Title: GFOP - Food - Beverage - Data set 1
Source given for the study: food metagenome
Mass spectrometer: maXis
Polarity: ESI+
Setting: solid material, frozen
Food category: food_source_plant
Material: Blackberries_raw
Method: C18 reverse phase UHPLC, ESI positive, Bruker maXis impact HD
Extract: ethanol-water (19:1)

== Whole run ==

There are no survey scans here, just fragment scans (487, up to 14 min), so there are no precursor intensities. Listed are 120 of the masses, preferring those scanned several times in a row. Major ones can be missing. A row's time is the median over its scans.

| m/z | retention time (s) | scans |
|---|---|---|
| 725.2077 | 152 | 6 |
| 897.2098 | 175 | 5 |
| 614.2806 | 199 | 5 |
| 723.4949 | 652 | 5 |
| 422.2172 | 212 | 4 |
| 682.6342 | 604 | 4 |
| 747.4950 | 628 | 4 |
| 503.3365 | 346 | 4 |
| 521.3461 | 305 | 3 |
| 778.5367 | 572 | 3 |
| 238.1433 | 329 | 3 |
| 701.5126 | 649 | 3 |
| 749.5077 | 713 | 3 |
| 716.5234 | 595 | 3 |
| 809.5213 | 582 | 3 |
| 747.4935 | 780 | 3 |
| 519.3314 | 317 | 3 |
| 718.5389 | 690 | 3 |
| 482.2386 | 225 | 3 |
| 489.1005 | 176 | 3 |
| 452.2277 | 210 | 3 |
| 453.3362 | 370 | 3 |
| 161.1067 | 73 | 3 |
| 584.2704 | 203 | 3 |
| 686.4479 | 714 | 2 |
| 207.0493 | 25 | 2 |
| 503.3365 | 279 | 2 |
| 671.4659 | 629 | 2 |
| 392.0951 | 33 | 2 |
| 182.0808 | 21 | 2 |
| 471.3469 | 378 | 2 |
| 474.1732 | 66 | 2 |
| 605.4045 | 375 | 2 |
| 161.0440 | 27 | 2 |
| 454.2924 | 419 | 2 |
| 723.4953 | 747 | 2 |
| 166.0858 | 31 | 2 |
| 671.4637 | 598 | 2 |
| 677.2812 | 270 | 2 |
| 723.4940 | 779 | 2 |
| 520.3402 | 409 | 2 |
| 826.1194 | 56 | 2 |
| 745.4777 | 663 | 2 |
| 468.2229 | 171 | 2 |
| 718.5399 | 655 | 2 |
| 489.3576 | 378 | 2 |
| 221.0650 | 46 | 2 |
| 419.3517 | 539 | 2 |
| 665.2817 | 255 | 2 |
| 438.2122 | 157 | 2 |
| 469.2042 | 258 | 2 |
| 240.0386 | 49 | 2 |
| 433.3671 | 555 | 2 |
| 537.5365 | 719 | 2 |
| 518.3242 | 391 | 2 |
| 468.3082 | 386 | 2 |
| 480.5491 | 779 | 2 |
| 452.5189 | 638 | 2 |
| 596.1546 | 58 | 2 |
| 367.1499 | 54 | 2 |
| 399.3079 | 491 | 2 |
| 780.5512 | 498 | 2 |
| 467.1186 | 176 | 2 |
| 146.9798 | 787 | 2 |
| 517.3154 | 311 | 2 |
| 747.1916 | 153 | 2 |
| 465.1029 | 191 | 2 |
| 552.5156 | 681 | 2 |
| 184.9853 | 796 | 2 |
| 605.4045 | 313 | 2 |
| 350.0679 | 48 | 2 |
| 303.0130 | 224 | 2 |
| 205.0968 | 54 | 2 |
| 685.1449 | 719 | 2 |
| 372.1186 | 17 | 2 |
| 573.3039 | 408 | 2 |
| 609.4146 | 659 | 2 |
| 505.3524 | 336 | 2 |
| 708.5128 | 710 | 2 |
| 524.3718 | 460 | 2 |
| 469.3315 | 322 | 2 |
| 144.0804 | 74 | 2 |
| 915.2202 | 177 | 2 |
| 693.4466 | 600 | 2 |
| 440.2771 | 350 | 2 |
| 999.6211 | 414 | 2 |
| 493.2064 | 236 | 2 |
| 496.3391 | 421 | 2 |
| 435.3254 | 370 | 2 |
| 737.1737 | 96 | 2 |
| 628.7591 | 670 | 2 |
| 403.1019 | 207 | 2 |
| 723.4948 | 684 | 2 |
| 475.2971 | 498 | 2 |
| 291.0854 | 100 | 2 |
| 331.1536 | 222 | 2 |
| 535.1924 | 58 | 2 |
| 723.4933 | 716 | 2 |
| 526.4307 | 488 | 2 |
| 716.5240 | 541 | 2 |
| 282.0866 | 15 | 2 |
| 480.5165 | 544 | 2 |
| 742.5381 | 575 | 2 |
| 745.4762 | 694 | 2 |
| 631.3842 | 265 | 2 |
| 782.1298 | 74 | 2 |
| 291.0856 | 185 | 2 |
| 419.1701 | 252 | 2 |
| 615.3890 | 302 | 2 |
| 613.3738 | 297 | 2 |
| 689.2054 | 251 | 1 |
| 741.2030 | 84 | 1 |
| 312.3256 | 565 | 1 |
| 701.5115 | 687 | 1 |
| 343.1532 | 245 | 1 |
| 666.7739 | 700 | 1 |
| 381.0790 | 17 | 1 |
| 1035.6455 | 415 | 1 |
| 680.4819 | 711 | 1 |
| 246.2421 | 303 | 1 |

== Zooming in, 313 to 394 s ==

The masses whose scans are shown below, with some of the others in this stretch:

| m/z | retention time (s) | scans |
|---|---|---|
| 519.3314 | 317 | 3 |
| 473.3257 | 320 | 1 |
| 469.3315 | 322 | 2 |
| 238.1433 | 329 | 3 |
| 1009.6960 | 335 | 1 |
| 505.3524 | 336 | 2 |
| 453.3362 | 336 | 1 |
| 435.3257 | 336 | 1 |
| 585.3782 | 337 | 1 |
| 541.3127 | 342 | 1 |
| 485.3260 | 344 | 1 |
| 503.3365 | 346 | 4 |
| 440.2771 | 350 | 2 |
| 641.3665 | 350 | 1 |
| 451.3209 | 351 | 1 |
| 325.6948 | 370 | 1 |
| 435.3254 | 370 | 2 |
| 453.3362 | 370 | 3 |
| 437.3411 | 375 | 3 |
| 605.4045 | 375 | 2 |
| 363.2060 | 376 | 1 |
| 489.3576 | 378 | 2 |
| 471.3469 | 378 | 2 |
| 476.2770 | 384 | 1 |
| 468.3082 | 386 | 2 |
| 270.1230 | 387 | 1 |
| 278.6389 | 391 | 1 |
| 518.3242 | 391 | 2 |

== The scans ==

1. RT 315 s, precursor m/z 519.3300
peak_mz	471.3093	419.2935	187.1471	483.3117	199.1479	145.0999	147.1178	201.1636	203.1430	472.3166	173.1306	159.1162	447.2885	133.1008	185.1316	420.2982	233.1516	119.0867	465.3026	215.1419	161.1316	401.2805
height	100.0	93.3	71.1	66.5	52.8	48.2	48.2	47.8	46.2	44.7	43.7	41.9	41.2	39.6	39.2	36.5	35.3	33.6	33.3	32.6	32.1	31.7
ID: Ion C30H47O7+, likely [M+H]+ of C30H46O7; structure open. Estimated probability 0.92.
Peak formulas, by exact mass: 483.3117 C30H43O5+ | 472.3166 C29H44O5+• | 471.3093 C29H43O5+ | 447.2885 C30H39O3+ | 419.2935 C29H39O2+ | 215.1419 C15H19O+ | 203.1430 C14H19O+ | 201.1636 C15H21+ | 199.1479 C15H19+ | 187.1471 C14H19+ | 185.1316 C14H17+ | 161.1316 C12H17+ | 159.1162 C12H15+ | 133.1008 C10H13+

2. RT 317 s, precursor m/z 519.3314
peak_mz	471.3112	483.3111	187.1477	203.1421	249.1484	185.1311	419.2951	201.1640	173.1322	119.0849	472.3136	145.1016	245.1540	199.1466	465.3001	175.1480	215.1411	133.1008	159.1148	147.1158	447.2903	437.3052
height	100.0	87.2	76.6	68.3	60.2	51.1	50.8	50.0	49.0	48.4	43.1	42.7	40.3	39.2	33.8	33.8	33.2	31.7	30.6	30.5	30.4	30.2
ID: Ion C30H47O7+, likely [M+H]+ of C30H46O7; structure open. Estimated probability 0.92.
Peak formulas, by exact mass: 483.3111 C30H43O5+ | 471.3112 C29H43O5+ | 465.3001 C30H41O4+ | 447.2903 C30H39O3+ | 437.3052 C29H41O3+ | 419.2951 C29H39O2+ | 249.1484 C15H21O3+ | 245.1540 C16H21O2+ | 203.1421 C14H19O+ | 201.1640 C15H21+ | 187.1477 C14H19+ | 175.1480 C13H19+ | 173.1322 C13H17+ | 147.1158 C11H15+ | 145.1016 C11H13+ | 133.1008 C10H13+ | 119.0849 C9H11+

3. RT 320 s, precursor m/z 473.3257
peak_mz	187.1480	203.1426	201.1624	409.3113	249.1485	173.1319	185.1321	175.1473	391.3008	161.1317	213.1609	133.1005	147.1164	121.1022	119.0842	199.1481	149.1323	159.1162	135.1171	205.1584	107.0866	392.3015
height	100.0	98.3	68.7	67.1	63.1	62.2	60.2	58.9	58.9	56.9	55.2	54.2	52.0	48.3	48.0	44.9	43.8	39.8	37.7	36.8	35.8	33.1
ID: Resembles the [M+H]+ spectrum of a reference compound (C=C(C)C1CCC2(C(=O)O)CCC3(C)C(CCC4C5(C)CCC(=O)C(C)(C)C5C(O)CC43C)C12, m/z 471.3469); the precursor differs by +O -CH2. Ion C29H45O5+, neutral C29H44O5. Treat the relationship as a lead only.
Peak formulas, by exact mass: 409.3113 C28H41O2+ | 391.3008 C28H39O+ | 205.1584 C14H21O+ | 203.1426 C14H19O+ | 201.1624 C15H21+ | 199.1481 C15H19+ | 187.1480 C14H19+ | 185.1321 C14H17+ | 175.1473 C13H19+ | 173.1319 C13H17+ | 161.1317 C12H17+ | 159.1162 C12H15+ | 149.1323 C11H17+ | 147.1164 C11H15+ | 135.1171 C10H15+ | 133.1005 C10H13+

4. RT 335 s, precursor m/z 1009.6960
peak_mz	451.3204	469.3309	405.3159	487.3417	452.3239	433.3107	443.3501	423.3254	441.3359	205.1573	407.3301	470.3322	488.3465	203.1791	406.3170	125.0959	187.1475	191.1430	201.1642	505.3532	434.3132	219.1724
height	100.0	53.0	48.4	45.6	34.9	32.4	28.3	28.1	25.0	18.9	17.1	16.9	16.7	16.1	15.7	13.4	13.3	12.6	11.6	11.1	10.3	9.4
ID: Ion formula probably C60H97O12+. This ion alone may not settle the call. Estimated probability 0.65.
Peak formulas, by exact mass: 505.3532 C30H49O6+ | 487.3417 C30H47O5+ | 469.3309 C30H45O4+ | 451.3204 C30H43O3+ | 443.3501 C29H47O3+ | 441.3359 C29H45O3+ | 433.3107 C30H41O2+ | 423.3254 C29H43O2+ | 407.3301 C29H43O+ | 405.3159 C29H41O+ | 205.1573 C14H21O+ | 203.1791 C15H23+ | 201.1642 C15H21+ | 191.1430 C13H19O+ | 187.1475 C14H19+ | 125.0959 C8H13O+

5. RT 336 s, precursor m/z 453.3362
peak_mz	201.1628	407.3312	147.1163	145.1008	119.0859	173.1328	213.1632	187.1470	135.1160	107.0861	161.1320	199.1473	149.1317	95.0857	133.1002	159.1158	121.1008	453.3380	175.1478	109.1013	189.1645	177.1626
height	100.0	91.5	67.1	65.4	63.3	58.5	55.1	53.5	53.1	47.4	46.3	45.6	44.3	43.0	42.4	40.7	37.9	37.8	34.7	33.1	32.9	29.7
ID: Ion formula C30H45O3+; adduct and structure open. Estimated probability 1.00. Class: Prenol lipids.
Peak formulas, by exact mass: 453.3380 precursor | 407.3312 C29H43O+ | 213.1632 C16H21+ | 201.1628 C15H21+ | 199.1473 C15H19+ | 189.1645 C14H21+ | 187.1470 C14H19+ | 177.1626 C13H21+ | 175.1478 C13H19+ | 173.1328 C13H17+ | 161.1320 C12H17+ | 159.1158 C12H15+ | 149.1317 C11H17+ | 147.1163 C11H15+ | 145.1008 C11H13+ | 135.1160 C10H15+ | 133.1002 C10H13+ | 121.1008 C9H13+ | 119.0859 C9H11+ | 109.1013 C8H13+ | 107.0861 C8H11+ | 95.0857 C7H11+

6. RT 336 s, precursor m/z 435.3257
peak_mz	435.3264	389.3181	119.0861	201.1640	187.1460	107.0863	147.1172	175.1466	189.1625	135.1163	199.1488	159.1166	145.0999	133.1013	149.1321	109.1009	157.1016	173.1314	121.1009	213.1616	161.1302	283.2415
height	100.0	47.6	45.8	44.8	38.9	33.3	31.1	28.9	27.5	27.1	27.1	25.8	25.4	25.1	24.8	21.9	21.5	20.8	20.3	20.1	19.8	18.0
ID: Ion formula C30H43O2+; adduct and structure open. Estimated probability 0.99. Class: Prenol lipids.
Peak formulas, by exact mass: 435.3264 precursor | 389.3181 C29H41+ | 283.2415 C21H31+ | 201.1640 C15H21+ | 199.1488 C15H19+ | 189.1625 C14H21+ | 173.1314 C13H17+ | 159.1166 C12H15+ | 157.1016 C12H13+ | 149.1321 C11H17+ | 147.1172 C11H15+ | 135.1163 C10H15+ | 133.1013 C10H13+ | 121.1009 C9H13+ | 119.0861 C9H11+ | 109.1009 C8H13+ | 107.0863 C8H11+

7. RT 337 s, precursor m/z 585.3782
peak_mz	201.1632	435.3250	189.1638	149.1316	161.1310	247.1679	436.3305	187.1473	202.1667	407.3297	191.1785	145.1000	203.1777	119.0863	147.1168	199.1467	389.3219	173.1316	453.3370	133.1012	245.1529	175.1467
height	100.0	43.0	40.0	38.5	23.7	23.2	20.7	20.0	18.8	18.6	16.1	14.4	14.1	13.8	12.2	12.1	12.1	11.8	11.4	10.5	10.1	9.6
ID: Ion formula C35H53O7+; adduct and structure open. Estimated probability 0.94.
Peak formulas, by exact mass: 453.3370 C30H45O3+ | 435.3250 C30H43O2+ | 407.3297 C29H43O+ | 389.3219 C29H41+ | 247.1679 C16H23O2+ | 245.1529 C16H21O2+ | 201.1632 C15H21+ | 199.1467 C15H19+ | 191.1785 C14H23+ | 189.1638 C14H21+ | 187.1473 C14H19+ | 173.1316 C13H17+ | 149.1316 C11H17+ | 147.1168 C11H15+ | 133.1012 C10H13+ | 119.0863 C9H11+

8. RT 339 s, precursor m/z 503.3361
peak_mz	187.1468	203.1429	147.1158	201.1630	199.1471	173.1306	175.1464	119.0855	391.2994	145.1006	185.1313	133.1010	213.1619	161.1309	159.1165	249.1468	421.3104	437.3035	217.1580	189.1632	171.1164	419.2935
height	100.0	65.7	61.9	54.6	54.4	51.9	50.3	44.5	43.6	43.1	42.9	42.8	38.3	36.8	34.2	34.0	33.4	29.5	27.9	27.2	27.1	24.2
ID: Ion C30H47O6+, likely [M+H]+ of C30H46O6; structure open. Estimated probability 0.93.
Peak formulas, by exact mass: 437.3035 C29H41O3+ | 421.3104 C29H41O2+ | 419.2935 C29H39O2+ | 391.2994 C28H39O+ | 249.1468 C15H21O3+ | 217.1580 C15H21O+ | 203.1429 C14H19O+ | 201.1630 C15H21+ | 199.1471 C15H19+ | 189.1632 C14H21+ | 187.1468 C14H19+ | 185.1313 C14H17+ | 171.1164 C13H15+ | 159.1165 C12H15+ | 147.1158 C11H15+ | 145.1006 C11H13+ | 133.1010 C10H13+ | 119.0855 C9H11+

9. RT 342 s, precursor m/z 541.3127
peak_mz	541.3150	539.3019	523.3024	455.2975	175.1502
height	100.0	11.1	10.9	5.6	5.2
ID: Ion C30H46NaO7+, likely [M+Na]+ of C30H46O7; structure open.

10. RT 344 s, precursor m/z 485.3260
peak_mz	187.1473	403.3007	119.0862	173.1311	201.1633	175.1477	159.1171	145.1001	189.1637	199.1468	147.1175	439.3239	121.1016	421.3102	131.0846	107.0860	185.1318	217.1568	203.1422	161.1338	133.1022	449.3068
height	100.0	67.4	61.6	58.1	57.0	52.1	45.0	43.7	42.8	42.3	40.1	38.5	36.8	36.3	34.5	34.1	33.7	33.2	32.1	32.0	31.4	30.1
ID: Appears at about the same time as scan 8, and the two masses fit one molecule, C30H46O6, as [M+H]+ there and [M+H-H2O]+ here. The ion is then C30H45O5+.
Peak formulas, by exact mass: 449.3068 C30H41O3+ | 421.3102 C29H41O2+ | 403.3007 C29H39O+ | 203.1422 C14H19O+ | 201.1633 C15H21+ | 199.1468 C15H19+ | 189.1637 C14H21+ | 187.1473 C14H19+ | 185.1318 C14H17+ | 175.1477 C13H19+ | 159.1171 C12H15+ | 147.1175 C11H15+ | 145.1001 C11H13+ | 131.0846 C10H11+ | 121.1016 C9H13+ | 119.0862 C9H11+ | 107.0860 C8H11+

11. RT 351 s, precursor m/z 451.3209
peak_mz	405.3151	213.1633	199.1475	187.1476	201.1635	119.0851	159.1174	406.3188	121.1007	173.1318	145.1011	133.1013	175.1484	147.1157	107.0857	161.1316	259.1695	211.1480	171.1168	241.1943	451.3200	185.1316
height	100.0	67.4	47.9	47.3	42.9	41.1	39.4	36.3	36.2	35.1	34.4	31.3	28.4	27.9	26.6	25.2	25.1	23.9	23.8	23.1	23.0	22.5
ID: Ion formula C30H43O3+; adduct and structure open. Estimated probability 1.00. Class: Prenol lipids.
Peak formulas, by exact mass: 451.3200 precursor | 405.3151 C29H41O+ | 259.1695 C17H23O2+ | 241.1943 C18H25+ | 213.1633 C16H21+ | 211.1480 C16H19+ | 201.1635 C15H21+ | 199.1475 C15H19+ | 187.1476 C14H19+ | 185.1316 C14H17+ | 175.1484 C13H19+ | 173.1318 C13H17+ | 171.1168 C13H15+ | 161.1316 C12H17+ | 159.1174 C12H15+ | 147.1157 C11H15+ | 145.1011 C11H13+ | 133.1013 C10H13+ | 121.1007 C9H13+ | 119.0851 C9H11+ | 107.0857 C8H11+

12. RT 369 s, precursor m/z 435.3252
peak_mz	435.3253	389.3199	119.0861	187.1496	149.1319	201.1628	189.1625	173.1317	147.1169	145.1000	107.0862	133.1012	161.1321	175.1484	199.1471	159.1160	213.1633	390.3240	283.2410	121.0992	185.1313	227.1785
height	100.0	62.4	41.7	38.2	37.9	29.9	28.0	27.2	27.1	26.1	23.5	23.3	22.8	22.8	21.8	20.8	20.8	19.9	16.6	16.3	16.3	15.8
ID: Ion formula C30H43O2+; adduct and structure open. Estimated probability 0.98. Class: Prenol lipids.
Peak formulas, by exact mass: 435.3253 precursor | 389.3199 C29H41+ | 283.2410 C21H31+ | 227.1785 C17H23+ | 213.1633 C16H21+ | 201.1628 C15H21+ | 199.1471 C15H19+ | 189.1625 C14H21+ | 185.1313 C14H17+ | 175.1484 C13H19+ | 173.1317 C13H17+ | 161.1321 C12H17+ | 159.1160 C12H15+ | 149.1319 C11H17+ | 147.1169 C11H15+ | 145.1000 C11H13+ | 133.1012 C10H13+ | 119.0861 C9H11+ | 107.0862 C8H11+

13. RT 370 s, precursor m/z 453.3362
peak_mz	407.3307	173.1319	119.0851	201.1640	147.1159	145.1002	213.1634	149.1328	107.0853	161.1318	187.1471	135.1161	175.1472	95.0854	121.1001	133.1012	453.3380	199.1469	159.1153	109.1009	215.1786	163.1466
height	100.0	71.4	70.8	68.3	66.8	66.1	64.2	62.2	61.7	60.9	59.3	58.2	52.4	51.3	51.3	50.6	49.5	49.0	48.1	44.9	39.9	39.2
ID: Ion formula C30H45O3+; adduct and structure open. This ion alone may not settle the call. Estimated probability 0.96.
Peak formulas, by exact mass: 453.3380 precursor | 407.3307 C29H43O+ | 215.1786 C16H23+ | 213.1634 C16H21+ | 201.1640 C15H21+ | 199.1469 C15H19+ | 187.1471 C14H19+ | 175.1472 C13H19+ | 173.1319 C13H17+ | 161.1318 C12H17+ | 149.1328 C11H17+ | 147.1159 C11H15+ | 145.1002 C11H13+ | 135.1161 C10H15+ | 133.1012 C10H13+ | 121.1001 C9H13+ | 119.0851 C9H11+ | 109.1009 C8H13+ | 107.0853 C8H11+ | 95.0854 C7H11+

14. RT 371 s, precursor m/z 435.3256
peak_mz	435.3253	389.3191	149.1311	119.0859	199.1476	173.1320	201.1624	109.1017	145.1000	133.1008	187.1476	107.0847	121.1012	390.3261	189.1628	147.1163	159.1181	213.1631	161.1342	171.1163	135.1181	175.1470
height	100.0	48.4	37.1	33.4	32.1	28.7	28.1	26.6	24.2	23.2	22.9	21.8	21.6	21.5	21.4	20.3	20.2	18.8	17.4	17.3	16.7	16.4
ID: Ion formula C30H43O2+; adduct and structure open. Estimated probability 1.00. Class: Prenol lipids.
Peak formulas, by exact mass: 435.3253 precursor | 390.3261 C29H42+• | 389.3191 C29H41+ | 213.1631 C16H21+ | 201.1624 C15H21+ | 199.1476 C15H19+ | 189.1628 C14H21+ | 187.1476 C14H19+ | 175.1470 C13H19+ | 173.1320 C13H17+ | 171.1163 C13H15+ | 147.1163 C11H15+ | 133.1008 C10H13+ | 121.1012 C9H13+ | 119.0859 C9H11+ | 109.1017 C8H13+ | 107.0847 C8H11+

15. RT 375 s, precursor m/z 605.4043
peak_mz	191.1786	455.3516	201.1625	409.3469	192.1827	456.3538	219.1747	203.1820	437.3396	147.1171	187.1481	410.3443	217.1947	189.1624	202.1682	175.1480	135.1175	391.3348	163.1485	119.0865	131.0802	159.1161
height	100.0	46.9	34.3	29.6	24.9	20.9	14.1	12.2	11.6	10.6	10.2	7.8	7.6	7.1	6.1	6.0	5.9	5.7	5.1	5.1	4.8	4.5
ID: [M+H]+ of C35H56O8; probably ziyuglycoside II, CC1CCC2(C(=O)O)CCC3(C)C(=CCC4C5(C)CCC(OC6OCC(O)C(O)C6O)C(C)(C)C5CCC43C)C2C1(C)O or a near isomer. Estimated probability 0.80. Class: Prenol lipids.
Chance of each structure for C35H56O8 [M+H]+: ziyuglycoside II, CC1CCC2(C(=O)O)CCC3(C)C(=CCC4C5(C)CCC(OC6OCC(O)C(O)C6O)C(C)(C)C5CCC43C)C2C1(C)O: 9% | CC1(C)CCC2(C(=O)O)CCC3(C)C(=CCC4C5(C)CCC(OC6OCC(O)C(O)C6O)C(C)(C)C5CCC43C)C2C1O: 7% | something else: 84%
Peak formulas, by exact mass: 455.3516 C30H47O3+ | 437.3396 C30H45O2+ | 409.3469 C29H45O+ | 391.3348 C29H43+ | 219.1747 C15H23O+ | 217.1947 C16H25+ | 201.1625 C15H21+ | 191.1786 C14H23+ | 189.1624 C14H21+ | 187.1481 C14H19+ | 175.1480 C13H19+ | 163.1485 C12H19+ | 159.1161 C12H15+ | 147.1171 C11H15+ | 135.1175 C10H15+

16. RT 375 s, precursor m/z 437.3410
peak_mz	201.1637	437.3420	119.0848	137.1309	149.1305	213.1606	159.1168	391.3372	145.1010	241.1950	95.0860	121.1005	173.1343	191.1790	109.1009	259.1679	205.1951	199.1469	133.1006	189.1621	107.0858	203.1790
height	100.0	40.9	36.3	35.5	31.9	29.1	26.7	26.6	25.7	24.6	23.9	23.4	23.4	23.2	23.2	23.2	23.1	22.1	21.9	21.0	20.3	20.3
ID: Ion formula C30H45O2+; adduct and structure open. Estimated probability 1.00. Class: Prenol lipids.
Peak formulas, by exact mass: 437.3420 precursor | 391.3372 C29H43+ | 259.1679 C17H23O2+ | 241.1950 C18H25+ | 205.1951 C15H25+ | 203.1790 C15H23+ | 201.1637 C15H21+ | 199.1469 C15H19+ | 191.1790 C14H23+ | 159.1168 C12H15+ | 145.1010 C11H13+ | 133.1006 C10H13+ | 121.1005 C9H13+ | 119.0848 C9H11+ | 109.1009 C8H13+ | 107.0858 C8H11+ | 95.0860 C7H11+

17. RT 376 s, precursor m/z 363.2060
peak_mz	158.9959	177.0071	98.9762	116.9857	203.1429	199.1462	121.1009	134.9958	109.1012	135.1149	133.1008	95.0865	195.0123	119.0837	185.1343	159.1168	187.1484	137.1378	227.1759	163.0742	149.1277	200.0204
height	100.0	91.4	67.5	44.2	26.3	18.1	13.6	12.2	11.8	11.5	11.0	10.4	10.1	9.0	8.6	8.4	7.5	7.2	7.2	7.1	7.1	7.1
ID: Low-mass fragments fit 159.1168 C12H15+, 149.1277 C6H17N2O2+, 133.1008 C10H13+, 121.1009 C9H13+, 109.1012 C8H13+, 95.0865 C7H11+.

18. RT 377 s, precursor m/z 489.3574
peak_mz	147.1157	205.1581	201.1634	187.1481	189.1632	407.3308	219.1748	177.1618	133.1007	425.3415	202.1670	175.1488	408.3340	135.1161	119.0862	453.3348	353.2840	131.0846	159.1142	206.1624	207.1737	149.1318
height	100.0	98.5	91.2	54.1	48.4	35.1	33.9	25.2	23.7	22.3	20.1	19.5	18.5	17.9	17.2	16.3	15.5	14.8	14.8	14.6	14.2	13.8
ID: Level 2: euscaphic acid | C30H48O5 | [M+H]+ | CC1CCC2(C(=O)O)CCC3(C)C(=CCC4C5(C)CC(O)C(O)C(C)(C)C5CCC43C)C2C1(C)O Alternative with the same formula: arjunic acid (CC1(C)CCC2(C(=O)O)CCC3(C)C(=CCC4C5(C)CC(O)C(O)C(C)(C)C5CCC43C)C2C1O). Class: Prenol lipids.
Peak formulas, by exact mass: 425.3415 C29H45O2+ | 407.3308 C29H43O+ | 219.1748 C15H23O+ | 207.1737 C14H23O+ | 205.1581 C14H21O+ | 201.1634 C15H21+ | 189.1632 C14H21+ | 187.1481 C14H19+ | 175.1488 C13H19+ | 149.1318 C11H17+ | 147.1157 C11H15+ | 135.1161 C10H15+ | 133.1007 C10H13+ | 131.0846 C10H11+ | 119.0862 C9H11+

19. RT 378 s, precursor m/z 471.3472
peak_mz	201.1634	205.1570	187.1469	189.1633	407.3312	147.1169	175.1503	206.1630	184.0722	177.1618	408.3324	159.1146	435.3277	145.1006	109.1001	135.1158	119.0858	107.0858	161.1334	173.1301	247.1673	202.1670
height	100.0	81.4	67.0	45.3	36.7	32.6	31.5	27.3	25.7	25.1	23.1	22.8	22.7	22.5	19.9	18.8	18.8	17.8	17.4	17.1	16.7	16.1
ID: Elutes with scan 18, and together they fit one molecule, C30H48O5, as [M+H]+ there and [M+H-H2O]+ here. The ion is then C30H47O4+.
Peak formulas, by exact mass: 435.3277 C30H43O2+ | 407.3312 C29H43O+ | 201.1634 C15H21+ | 189.1633 C14H21+ | 187.1469 C14H19+ | 147.1169 C11H15+ | 145.1006 C11H13+ | 135.1158 C10H15+ | 119.0858 C9H11+ | 109.1001 C8H13+ | 107.0858 C8H11+

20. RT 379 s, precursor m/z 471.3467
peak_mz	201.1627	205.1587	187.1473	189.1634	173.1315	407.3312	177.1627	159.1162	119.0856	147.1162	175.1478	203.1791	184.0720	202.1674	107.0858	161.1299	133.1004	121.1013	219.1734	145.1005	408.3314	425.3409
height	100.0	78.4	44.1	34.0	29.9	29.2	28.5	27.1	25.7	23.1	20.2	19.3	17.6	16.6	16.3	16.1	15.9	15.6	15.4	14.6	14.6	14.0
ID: Elutes with scan 18, and the two masses fit one molecule, C30H48O5, as [M+H]+ there and [M+H-H2O]+ here. That would make the ion C30H47O4+.
Peak formulas, by exact mass: 425.3409 C29H45O2+ | 407.3312 C29H43O+ | 219.1734 C15H23O+ | 205.1587 C14H21O+ | 203.1791 C15H23+ | 201.1627 C15H21+ | 189.1634 C14H21+ | 187.1473 C14H19+ | 177.1627 C13H21+ | 175.1478 C13H19+ | 173.1315 C13H17+ | 159.1162 C12H15+ | 147.1162 C11H15+ | 145.1005 C11H13+ | 133.1004 C10H13+ | 121.1013 C9H13+ | 119.0856 C9H11+ | 107.0858 C8H11+

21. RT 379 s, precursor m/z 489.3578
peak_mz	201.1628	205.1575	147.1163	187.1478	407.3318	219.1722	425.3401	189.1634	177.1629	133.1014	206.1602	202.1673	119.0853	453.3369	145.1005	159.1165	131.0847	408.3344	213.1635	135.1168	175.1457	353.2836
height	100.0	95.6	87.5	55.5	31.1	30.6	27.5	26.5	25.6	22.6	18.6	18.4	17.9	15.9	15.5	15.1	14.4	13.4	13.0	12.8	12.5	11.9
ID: C30H48O5, seen as [M+H]+. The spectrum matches euscaphic acid, CC1CCC2(C(=O)O)CCC3(C)C(=CCC4C5(C)CC(O)C(O)C(C)(C)C5CCC43C)C2C1(C)O (MSI level 2). The spectrum does not separate it from arjunic acid (CC1(C)CCC2(C(=O)O)CCC3(C)C(=CCC4C5(C)CC(O)C(O)C(C)(C)C5CCC43C)C2C1O). Compound class: Lipids and lipid-like molecules / Prenol lipids.
Peak formulas, by exact mass: 453.3369 C30H45O3+ | 425.3401 C29H45O2+ | 407.3318 C29H43O+ | 213.1635 C16H21+ | 205.1575 C14H21O+ | 201.1628 C15H21+ | 189.1634 C14H21+ | 187.1478 C14H19+ | 177.1629 C13H21+ | 159.1165 C12H15+ | 147.1163 C11H15+ | 145.1005 C11H13+ | 135.1168 C10H15+ | 133.1014 C10H13+ | 131.0847 C10H11+ | 119.0853 C9H11+

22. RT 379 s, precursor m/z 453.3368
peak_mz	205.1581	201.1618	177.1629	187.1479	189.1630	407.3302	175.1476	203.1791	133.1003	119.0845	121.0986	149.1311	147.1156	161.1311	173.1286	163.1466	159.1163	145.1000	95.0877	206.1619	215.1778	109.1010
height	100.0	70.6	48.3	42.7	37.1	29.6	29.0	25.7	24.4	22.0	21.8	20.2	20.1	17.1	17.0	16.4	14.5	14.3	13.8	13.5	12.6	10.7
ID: Ion formula C30H45O3+; adduct and structure open. Estimated probability 1.00. Class: Prenol lipids. Possibly formed in the source.
Peak formulas, by exact mass: 407.3302 C29H43O+ | 205.1581 C14H21O+ | 203.1791 C15H23+ | 189.1630 C14H21+ | 187.1479 C14H19+ | 177.1629 C13H21+ | 175.1476 C13H19+ | 159.1163 C12H15+ | 133.1003 C10H13+ | 119.0845 C9H11+ | 109.1010 C8H13+

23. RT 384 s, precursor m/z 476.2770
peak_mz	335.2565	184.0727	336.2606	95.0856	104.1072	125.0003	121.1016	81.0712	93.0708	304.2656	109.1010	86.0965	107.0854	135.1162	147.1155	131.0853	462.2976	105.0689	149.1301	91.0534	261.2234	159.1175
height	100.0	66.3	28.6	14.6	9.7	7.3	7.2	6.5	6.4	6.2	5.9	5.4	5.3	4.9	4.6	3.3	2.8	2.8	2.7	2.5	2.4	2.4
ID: Ion formula C23H43NO7P+; adduct and structure open. Estimated probability 1.00. Class: Glycerophospholipids.
Peak formulas, by exact mass: 335.2565 C21H35O3+ | 184.0727 C5H15NO4P+ | 135.1162 C10H15+ | 125.0003 C2H6O4P+ | 121.1016 C9H13+ | 109.1010 C8H13+ | 107.0854 C8H11+ | 104.1072 C5H14NO+ | 95.0856 C7H11+ | 86.0965 C5H12N+

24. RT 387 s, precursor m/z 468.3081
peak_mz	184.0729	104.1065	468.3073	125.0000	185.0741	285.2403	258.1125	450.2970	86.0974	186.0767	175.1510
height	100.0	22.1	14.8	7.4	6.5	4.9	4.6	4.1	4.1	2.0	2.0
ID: [M+H]+ of LPC 14:0, C22H46NO7P (rule-based lipid annotation). The spectrum gives chain length, not branching or attachment site.
Peak formulas, by exact mass: 468.3073 precursor | 450.2970 C22H45NO6P+ | 184.0729 C5H15NO4P+ | 125.0000 C2H6O4P+ | 104.1065 C5H14NO+ | 86.0974 C5H12N+

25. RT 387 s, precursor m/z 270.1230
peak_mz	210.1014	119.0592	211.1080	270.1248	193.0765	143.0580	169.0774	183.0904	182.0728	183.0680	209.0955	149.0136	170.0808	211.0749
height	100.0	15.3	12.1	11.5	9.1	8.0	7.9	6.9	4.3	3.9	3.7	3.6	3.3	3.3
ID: Ion C15H16N3O2+, likely [M+H]+ of C15H15N3O2; structure open. Estimated probability 0.86.
Peak formulas, by exact mass: 270.1248 precursor | 210.1014 C13H12N3+ | 193.0765 C13H9N2+ | 183.0904 C12H11N2+ | 119.0592 C7H7N2+

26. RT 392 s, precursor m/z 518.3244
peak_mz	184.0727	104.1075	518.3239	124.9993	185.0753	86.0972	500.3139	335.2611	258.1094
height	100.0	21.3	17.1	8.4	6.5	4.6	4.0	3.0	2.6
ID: Fragments are those of a lysophosphatidylcholine. Mass fits LPC 18:3, C26H48NO7P, as [M+H]+.
Peak formulas, by exact mass: 518.3239 precursor | 500.3139 C26H47NO6P+ | 184.0727 C5H15NO4P+ | 124.9993 C2H6O4P+ | 104.1075 C5H14NO+ | 86.0972 C5H12N+

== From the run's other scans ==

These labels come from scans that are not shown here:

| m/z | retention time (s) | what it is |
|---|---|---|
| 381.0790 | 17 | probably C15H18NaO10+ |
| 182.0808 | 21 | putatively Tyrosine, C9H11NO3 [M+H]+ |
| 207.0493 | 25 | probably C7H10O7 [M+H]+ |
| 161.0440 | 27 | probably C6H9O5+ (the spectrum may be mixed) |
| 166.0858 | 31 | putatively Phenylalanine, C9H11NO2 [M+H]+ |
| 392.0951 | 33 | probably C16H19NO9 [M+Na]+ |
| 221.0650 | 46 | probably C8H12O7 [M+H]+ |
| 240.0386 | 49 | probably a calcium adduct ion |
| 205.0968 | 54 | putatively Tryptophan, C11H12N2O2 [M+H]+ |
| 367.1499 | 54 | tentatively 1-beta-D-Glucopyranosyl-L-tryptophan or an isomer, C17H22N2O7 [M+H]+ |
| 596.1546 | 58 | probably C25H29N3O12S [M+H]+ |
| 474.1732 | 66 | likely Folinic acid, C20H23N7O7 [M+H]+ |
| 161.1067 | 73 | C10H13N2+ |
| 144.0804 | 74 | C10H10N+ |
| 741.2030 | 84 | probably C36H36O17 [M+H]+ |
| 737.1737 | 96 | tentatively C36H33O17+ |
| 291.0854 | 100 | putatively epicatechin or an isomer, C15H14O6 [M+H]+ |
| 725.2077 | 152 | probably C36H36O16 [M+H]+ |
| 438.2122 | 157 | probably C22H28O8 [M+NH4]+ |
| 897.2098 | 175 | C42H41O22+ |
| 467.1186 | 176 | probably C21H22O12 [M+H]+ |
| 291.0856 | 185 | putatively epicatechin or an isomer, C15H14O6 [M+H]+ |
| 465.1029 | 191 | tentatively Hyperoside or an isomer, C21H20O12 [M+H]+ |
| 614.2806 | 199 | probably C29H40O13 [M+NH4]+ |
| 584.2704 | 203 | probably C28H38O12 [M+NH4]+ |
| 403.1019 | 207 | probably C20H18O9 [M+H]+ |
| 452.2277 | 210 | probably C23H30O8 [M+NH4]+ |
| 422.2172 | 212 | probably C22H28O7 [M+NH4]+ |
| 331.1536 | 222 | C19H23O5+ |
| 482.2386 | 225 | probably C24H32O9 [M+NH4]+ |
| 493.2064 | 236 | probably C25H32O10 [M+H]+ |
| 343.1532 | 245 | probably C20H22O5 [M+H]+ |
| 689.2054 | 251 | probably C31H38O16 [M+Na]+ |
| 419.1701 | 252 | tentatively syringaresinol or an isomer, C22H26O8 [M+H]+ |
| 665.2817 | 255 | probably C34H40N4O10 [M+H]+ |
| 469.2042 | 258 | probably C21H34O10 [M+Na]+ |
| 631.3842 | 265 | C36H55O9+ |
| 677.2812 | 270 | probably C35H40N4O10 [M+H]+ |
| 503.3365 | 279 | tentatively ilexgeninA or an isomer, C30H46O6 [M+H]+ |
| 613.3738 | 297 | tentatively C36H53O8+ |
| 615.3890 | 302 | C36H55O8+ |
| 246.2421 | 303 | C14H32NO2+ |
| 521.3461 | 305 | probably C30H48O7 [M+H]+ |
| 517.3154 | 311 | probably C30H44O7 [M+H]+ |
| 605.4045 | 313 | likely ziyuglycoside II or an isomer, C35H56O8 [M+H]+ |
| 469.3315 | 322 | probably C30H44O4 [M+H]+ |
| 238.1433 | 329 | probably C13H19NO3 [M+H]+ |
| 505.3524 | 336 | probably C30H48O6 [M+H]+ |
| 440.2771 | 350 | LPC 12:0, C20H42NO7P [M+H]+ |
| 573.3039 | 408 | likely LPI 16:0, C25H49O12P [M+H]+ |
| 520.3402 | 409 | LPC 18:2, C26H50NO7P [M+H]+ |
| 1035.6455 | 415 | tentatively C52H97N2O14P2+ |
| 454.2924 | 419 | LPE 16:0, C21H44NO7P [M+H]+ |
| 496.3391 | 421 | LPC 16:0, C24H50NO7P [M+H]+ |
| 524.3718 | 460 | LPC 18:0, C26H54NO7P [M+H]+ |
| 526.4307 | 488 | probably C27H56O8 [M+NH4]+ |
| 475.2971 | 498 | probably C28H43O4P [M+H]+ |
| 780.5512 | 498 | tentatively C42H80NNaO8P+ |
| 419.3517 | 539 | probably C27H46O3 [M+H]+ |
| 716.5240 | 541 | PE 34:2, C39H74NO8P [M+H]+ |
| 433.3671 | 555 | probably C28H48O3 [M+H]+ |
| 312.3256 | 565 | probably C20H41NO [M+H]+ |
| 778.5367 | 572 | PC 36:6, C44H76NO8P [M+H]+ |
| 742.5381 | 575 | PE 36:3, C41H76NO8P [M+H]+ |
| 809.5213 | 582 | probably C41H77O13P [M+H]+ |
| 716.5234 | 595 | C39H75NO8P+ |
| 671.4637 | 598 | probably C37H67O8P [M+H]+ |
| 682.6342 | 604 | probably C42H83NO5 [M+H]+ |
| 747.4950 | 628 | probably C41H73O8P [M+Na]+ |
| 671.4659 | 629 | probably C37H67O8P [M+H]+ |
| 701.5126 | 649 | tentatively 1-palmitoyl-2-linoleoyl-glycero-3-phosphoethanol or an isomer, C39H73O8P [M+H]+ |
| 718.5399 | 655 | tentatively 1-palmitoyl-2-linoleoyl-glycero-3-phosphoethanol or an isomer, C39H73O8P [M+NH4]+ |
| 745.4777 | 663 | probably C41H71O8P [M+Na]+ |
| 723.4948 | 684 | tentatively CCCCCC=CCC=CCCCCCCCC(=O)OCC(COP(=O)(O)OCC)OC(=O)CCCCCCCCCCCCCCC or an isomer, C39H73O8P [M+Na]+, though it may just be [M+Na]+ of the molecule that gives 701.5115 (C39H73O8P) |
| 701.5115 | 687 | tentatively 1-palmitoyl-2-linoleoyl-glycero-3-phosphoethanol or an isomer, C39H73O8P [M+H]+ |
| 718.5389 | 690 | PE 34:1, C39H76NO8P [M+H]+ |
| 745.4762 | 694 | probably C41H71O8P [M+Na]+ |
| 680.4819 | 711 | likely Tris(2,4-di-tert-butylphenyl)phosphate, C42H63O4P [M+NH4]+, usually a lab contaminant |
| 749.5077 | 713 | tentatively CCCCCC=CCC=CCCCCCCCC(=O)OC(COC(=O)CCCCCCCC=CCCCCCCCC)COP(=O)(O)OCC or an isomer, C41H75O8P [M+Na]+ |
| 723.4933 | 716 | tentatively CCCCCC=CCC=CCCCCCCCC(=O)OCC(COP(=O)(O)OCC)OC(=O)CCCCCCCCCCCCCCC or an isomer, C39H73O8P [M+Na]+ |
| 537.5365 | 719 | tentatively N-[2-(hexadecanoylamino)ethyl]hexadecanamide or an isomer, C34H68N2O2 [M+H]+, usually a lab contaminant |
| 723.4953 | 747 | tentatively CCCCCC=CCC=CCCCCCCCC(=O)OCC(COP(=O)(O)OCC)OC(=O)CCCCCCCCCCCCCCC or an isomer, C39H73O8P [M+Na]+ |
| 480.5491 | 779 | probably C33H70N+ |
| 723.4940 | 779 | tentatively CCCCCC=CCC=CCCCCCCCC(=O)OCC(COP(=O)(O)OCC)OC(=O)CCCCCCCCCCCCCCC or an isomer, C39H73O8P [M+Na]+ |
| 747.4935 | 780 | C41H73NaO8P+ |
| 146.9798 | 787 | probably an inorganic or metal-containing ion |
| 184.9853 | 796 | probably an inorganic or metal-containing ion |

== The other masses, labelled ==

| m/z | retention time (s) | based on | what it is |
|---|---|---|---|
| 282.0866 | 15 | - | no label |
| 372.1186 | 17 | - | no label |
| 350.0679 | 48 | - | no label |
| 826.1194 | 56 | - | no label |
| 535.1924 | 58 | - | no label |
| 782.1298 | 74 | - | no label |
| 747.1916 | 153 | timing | probably [M+Na]+ of the molecule that gives 725.2077 (C36H36O16) |
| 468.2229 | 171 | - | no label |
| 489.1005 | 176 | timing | probably [M+Na]+ of the molecule that gives 467.1186 (C21H22O12) |
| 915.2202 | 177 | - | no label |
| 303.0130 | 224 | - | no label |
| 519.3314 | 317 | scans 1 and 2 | probably C30H46O7 [M+H]+ |
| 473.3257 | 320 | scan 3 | probably C29H44O5 [M+H]+ |
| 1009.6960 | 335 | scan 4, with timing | probably [2M+H]+ of the molecule that gives 505.3524 (C30H48O6) |
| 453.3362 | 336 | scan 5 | C30H45O3+ |
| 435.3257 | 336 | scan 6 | C30H43O2+ |
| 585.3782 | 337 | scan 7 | C35H53O7+ |
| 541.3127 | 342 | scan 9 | probably C30H46O7 [M+Na]+ |
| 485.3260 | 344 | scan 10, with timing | probably [M+H-H2O]+ of the molecule that gives 503.3365 (C30H46O6) |
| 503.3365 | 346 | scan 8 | probably C30H46O6 [M+H]+ |
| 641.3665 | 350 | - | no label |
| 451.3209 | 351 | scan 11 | C30H43O3+ |
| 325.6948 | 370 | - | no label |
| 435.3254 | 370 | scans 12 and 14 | C30H43O2+ |
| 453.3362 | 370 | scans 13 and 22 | probably C30H45O3+ |
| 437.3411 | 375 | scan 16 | C30H45O2+ |
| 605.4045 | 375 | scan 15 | likely ziyuglycoside II or an isomer, C35H56O8 [M+H]+ |
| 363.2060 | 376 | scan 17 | no label |
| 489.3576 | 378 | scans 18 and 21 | putatively euscaphic acid or an isomer, C30H48O5 [M+H]+ |
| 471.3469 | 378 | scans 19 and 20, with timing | probably [M+H-H2O]+ of the molecule that gives 489.3576 (putatively euscaphic acid or an isomer) |
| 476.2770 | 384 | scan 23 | C23H43NO7P+ |
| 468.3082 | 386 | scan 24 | LPC 14:0, C22H46NO7P [M+H]+ |
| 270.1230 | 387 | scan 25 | probably C15H15N3O2 [M+H]+ |
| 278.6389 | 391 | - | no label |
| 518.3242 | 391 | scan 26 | LPC 18:3, C26H48NO7P [M+H]+ |
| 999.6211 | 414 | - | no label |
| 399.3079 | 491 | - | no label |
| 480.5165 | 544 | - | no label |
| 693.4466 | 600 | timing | probably [M+Na]+ of the molecule that gives 671.4637 (C37H67O8P) |
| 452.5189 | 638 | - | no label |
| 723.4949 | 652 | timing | probably [M+Na]+ of the molecule that gives 701.5126 (C39H73O8P) |
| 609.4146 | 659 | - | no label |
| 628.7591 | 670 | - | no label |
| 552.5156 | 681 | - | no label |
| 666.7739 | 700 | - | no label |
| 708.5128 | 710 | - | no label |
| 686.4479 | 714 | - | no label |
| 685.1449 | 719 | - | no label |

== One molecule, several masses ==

- At 152 s, 2 masses probably come from one molecule, C36H36O16: 725.2077 [M+H]+ and 747.1916 [M+Na]+.
- At 176 s, 2 masses probably come from one molecule, C21H22O12: 467.1186 [M+H]+ and 489.1005 [M+Na]+.
- At 336 s, 2 masses probably come from one molecule, C30H48O6: 505.3524 [M+H]+ and 1009.6960 [2M+H]+.
- At 346 s, 2 masses probably come from one molecule, C30H46O6: 503.3365 [M+H]+ and 485.3260 [M+H-H2O]+.
- At 378 s, 2 masses probably come from one molecule, putatively euscaphic acid or an isomer (C30H48O5): 489.3576 [M+H]+ and 471.3469 [M+H-H2O]+.
- At 598 s, 2 masses probably come from one molecule, C37H67O8P: 671.4637 [M+H]+ and 693.4466 [M+Na]+.
- At 649 s, 2 masses probably come from one molecule, tentatively 1-palmitoyl-2-linoleoyl-glycero-3-phosphoethanol or an isomer (C39H73O8P): 701.5126 [M+H]+ and 723.4949 [M+Na]+.